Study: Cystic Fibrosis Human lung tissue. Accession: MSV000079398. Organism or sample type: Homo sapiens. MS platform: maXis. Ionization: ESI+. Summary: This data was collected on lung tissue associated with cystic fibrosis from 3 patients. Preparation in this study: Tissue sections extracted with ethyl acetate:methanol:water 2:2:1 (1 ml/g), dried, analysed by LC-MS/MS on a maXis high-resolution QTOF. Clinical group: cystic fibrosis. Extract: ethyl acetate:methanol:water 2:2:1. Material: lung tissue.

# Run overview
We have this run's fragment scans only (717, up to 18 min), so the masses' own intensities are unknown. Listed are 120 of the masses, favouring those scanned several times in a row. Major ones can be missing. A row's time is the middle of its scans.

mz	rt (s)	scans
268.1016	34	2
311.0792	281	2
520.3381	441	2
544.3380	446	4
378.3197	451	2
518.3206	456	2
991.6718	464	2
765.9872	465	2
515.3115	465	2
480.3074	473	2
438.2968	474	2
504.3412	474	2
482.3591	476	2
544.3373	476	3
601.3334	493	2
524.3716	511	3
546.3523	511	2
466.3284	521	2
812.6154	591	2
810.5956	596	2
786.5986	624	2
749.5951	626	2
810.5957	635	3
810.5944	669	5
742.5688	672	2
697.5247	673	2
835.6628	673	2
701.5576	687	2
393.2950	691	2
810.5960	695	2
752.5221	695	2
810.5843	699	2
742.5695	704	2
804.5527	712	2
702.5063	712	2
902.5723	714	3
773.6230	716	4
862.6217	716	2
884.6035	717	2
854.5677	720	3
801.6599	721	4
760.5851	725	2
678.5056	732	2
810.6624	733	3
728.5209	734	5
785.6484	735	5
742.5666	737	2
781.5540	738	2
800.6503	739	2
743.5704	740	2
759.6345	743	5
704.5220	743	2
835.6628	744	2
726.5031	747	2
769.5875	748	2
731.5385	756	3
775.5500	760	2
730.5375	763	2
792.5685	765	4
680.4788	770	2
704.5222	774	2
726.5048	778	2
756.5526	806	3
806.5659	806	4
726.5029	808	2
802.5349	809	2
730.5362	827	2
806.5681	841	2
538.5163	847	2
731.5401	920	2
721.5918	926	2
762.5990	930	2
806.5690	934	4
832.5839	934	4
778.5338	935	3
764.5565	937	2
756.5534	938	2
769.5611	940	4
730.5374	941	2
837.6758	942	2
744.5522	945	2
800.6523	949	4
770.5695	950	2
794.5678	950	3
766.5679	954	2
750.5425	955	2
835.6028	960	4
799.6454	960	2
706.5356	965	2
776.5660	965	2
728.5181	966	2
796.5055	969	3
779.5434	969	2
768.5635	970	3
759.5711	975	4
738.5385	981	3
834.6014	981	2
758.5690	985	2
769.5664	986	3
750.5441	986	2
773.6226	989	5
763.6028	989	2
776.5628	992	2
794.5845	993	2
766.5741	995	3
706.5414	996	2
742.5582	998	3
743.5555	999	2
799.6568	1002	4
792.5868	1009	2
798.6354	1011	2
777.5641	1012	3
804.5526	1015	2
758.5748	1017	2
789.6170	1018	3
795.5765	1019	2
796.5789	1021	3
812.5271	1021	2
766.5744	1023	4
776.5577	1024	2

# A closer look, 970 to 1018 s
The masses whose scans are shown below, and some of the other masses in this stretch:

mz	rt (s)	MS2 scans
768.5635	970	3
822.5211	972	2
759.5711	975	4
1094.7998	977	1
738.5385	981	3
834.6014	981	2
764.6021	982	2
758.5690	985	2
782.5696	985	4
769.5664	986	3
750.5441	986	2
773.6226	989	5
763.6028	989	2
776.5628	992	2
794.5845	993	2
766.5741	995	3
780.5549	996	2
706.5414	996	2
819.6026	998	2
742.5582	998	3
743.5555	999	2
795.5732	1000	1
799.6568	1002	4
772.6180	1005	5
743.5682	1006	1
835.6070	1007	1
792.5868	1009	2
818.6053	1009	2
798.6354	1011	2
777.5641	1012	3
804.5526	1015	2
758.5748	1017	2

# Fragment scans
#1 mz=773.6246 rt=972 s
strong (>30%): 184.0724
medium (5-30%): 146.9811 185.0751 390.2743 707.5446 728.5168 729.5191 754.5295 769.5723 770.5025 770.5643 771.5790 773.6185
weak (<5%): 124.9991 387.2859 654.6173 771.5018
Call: A weak lead: PC O-36:2, C44H86NO7P, [M+H]+. The selected precursor is its M+1 isotope peak. Confidence 0.69.

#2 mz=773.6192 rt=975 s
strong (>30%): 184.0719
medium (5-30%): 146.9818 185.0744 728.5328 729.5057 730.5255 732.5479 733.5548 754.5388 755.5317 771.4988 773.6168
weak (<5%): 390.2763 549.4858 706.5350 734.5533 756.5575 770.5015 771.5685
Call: A weak lead: PC O-36:2, C44H86NO7P, [M+H]+. The selected precursor is its M+1 isotope peak. Confidence 0.62.

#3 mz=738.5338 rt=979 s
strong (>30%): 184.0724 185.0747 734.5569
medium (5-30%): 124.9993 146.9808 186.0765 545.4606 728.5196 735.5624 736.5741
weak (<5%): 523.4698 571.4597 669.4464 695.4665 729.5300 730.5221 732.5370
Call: Ion formula probably C42H77NO7P+. Much of the strong signal is not assigned to this ion.

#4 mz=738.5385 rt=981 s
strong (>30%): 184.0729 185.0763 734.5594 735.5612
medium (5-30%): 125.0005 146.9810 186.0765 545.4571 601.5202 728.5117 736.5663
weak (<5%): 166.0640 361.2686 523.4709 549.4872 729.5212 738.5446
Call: Ion formula probably C42H77NO7P+. Much of the strong signal is not assigned to this ion.

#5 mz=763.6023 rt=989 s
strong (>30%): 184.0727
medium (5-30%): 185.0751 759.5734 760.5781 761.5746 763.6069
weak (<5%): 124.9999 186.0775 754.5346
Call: A weak lead: PC 34:0, C42H84NO8P, [M+H]+. The selected precursor is its M+1 isotope peak. Confidence 0.66.

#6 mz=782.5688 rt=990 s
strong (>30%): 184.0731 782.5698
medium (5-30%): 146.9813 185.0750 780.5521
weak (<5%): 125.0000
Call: Ion formula probably C44H81NO8P+. Confidence 0.70.

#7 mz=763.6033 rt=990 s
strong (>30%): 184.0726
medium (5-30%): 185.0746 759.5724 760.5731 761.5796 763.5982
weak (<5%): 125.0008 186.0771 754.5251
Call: Likely the lipid PC 34:0 (C42H84NO8P, [M+H]+). The selected precursor is its M+1 isotope peak. Confidence 0.74.

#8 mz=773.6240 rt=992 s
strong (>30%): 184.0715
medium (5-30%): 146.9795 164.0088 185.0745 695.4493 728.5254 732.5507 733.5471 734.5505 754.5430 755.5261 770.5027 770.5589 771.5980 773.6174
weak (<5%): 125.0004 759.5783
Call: Likely the lipid PC O-36:2 (C44H86NO7P, [M+H]+). The selected precursor is its M+1 isotope peak. Confidence 0.79.

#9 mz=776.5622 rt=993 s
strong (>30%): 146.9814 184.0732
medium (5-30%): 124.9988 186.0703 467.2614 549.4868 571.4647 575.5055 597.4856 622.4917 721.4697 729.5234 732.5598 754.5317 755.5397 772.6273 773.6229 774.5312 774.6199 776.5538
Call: Ion formula probably C45H79NO7P+. A better scan would help confirm this. Much of the strong signal is not assigned to this ion.

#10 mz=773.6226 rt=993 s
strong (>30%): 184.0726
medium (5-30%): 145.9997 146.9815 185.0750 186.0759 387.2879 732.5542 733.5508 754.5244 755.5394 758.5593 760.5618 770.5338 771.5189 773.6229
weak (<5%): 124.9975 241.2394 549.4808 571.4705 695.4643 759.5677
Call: Likely the lipid PC O-36:2 (C44H86NO7P, [M+H]+). The selected precursor is its M+1 isotope peak. Confidence 0.72.

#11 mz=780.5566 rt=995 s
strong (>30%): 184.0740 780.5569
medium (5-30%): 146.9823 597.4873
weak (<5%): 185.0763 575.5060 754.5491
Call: Ion formula probably C42H80NNaO8P+. Confidence 0.62. Class: Glycerophospholipids.

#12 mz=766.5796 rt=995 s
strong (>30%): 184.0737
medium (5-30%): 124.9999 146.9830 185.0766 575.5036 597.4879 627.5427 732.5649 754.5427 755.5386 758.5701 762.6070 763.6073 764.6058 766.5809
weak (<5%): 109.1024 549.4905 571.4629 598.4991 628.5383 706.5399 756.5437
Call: Ion formula probably C44H81NO7P+. Confidence 0.87.
Peak assignments: 575.5036: C37H67O4+ | 628.5383: C37H75NO4P+ | 766.5809: C44H81NO7P+ (precursor)

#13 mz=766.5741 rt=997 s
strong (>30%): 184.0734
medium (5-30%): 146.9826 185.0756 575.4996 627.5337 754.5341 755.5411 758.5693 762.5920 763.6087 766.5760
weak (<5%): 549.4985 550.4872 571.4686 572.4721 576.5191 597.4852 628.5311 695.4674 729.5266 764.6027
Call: Ion formula probably C44H81NO7P+. Confidence 0.87.
Peak assignments: 575.4996: C37H67O4+ | 627.5337: C41H71O4+ | 766.5760: C44H81NO7P+ (precursor)

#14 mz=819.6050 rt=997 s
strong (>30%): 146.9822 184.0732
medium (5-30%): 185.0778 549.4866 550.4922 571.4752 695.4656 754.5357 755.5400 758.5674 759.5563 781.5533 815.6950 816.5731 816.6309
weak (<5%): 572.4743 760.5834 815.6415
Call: Likely the lipid PC O-40:7 (C48H84NO7P, [M+H]+). The selected precursor is its M+1 isotope peak. Confidence 0.82.

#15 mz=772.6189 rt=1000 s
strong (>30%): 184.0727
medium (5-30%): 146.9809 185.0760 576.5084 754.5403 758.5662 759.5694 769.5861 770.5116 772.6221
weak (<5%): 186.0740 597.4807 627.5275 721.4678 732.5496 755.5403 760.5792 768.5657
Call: Ion formula probably C44H87NO7P+. Confidence 0.62. Class: Glycerophospholipids.
Peak assignments: 576.5084: C33H71NO4P+ | 772.6221: C44H87NO7P+ (precursor)

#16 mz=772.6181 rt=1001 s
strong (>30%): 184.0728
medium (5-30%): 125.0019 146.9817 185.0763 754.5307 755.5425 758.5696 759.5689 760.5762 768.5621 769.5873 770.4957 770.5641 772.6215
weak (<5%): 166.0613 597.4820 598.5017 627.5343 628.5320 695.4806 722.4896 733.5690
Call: Ion formula probably C44H87NO7P+. Confidence 0.62.
Peak assignments: 597.4820: C32H70O7P+ | 772.6215: C44H87NO7P+ (precursor)

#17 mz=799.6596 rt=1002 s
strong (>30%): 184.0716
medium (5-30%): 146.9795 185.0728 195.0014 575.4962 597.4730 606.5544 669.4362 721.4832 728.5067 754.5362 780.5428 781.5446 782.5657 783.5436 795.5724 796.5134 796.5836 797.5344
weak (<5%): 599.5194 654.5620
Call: Ion C46H92N2O6P+, likely [M+H]+ of C46H91N2O6P; structure open. A better scan would help confirm this. Confidence 0.80.
Peak assignments: 597.4730: C34H66N2O4P+ | 606.5544: C35H77NO4P+

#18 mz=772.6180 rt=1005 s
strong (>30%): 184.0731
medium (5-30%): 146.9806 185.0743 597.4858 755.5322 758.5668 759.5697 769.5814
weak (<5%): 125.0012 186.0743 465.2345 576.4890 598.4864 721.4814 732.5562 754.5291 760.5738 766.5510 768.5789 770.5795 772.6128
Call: Ion formula probably C44H87NO7P+. Confidence 0.62.
Peak assignments: 597.4858: C32H70O7P+ | 772.6128: C44H87NO7P+ (precursor)

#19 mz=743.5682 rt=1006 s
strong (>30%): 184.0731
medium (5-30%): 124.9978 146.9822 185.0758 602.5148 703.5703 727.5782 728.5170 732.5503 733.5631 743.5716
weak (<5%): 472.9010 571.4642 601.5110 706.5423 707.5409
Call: A weak lead: SM 36:3;O3, C41H79N2O7P, [M+H]+. A better scan would help confirm this. Confidence 0.64.
Peak assignments: 602.5148: C38H68NO4+ | 743.5716: C41H80N2O7P+ (precursor)

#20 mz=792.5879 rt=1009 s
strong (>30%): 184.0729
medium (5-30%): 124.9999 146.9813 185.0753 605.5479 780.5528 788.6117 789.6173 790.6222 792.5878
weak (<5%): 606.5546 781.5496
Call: Ion C46H83NO7P+, likely [M+H]+ of C46H82NO7P; structure open. Confidence 0.85.
Peak assignments: 605.5479: C39H73O4+ | 792.5878: C46H83NO7P+ (precursor)

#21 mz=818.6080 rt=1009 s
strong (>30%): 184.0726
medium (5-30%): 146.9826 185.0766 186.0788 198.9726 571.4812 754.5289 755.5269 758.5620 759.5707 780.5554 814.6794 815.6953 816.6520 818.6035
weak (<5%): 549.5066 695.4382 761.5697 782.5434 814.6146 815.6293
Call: Ion C48H85NO7P+, likely [M+H]+ of C48H84NO7P; structure open. Confidence 0.73.
Peak assignments: 549.5066: C39H65O+ | 571.4812: C34H68O4P+ | 759.5707: C46H80O6P+ (C2H5NO lost) | 818.6035: C48H85NO7P+ (precursor)

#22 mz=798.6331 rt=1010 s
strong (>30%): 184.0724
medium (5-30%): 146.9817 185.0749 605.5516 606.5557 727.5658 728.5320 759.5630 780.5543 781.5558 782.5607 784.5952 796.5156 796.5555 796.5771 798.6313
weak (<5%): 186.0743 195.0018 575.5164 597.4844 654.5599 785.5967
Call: Ion C46H89NO7P+, likely [M+H]+ of C46H88NO7P; structure open. Confidence 0.76.
Peak assignments: 575.5164: C34H72O4P+ | 597.4844: C32H70O7P+ | 605.5516: C39H73O4+ | 606.5557: C35H77NO4P+ | 727.5658: C42H80O7P+ (C4H9N lost) | 798.6313: C46H89NO7P+ (precursor)

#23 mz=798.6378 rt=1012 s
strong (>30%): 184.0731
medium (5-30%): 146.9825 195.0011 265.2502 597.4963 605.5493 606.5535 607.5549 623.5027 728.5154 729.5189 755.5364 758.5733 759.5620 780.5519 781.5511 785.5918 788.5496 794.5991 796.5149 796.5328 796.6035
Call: Ion C46H89NO7P+, likely [M+H]+ of C46H88NO7P; structure open. A better scan would help confirm this. Confidence 0.71.
Peak assignments: 265.2502: C18H33O+ | 597.4963: C36H70O4P+ | 605.5493: C39H73O4+ | 606.5535: C35H77NO4P+ | 623.5027: C34H72O7P+

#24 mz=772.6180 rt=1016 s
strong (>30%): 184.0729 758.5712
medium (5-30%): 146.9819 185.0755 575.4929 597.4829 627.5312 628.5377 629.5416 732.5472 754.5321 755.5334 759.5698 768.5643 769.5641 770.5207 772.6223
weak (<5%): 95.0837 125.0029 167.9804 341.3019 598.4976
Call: Ion C44H87NO7P+, likely [M+H]+ of C44H86NO7P; structure open. A better scan would help confirm this. Confidence 0.72.
Peak assignments: 341.3019: C21H41O3+ | 597.4829: C32H70O7P+ | 598.4976: C35H69NO4P+ | 627.5312: C41H71O4+ | 628.5377: C37H75NO4P+ | 772.6223: C44H87NO7P+ (precursor)

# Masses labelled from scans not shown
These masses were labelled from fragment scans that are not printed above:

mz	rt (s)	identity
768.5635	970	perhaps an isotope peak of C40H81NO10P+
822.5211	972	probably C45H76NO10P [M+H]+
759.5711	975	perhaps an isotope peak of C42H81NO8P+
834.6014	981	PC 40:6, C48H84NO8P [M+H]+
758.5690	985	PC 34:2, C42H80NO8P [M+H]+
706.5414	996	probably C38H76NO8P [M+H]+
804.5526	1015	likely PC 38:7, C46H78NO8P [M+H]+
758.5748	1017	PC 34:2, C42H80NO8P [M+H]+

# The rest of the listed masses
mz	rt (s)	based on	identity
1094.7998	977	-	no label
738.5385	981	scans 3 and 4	tentatively C42H77NO7P+ (the spectrum may be mixed)
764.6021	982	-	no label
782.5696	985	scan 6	tentatively C44H81NO8P+
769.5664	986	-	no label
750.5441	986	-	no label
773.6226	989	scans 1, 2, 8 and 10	perhaps an isotope peak of C44H87NO7P+
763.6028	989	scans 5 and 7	perhaps an isotope peak of C42H85NO8P+
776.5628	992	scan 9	tentatively C45H79NO7P+ (the spectrum may be mixed)
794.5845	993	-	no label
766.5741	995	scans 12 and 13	tentatively C44H81NO7P+
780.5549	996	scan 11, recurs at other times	tentatively C42H80NNaO8P+ (perhaps background, or a peak's tail)
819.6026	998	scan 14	perhaps an isotope peak of C48H85NO7P+
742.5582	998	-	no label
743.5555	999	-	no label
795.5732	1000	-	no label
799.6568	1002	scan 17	probably C46H91N2O6P [M+H]+
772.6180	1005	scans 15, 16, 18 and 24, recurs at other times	probably C44H86NO7P [M+H]+ (perhaps background, or a peak's tail)
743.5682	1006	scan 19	tentatively SM 36:3;O3, C41H79N2O7P [M+H]+
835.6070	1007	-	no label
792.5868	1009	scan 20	probably C46H82NO7P [M+H]+
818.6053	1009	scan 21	probably C48H84NO7P [M+H]+
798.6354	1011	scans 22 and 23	probably C46H88NO7P [M+H]+
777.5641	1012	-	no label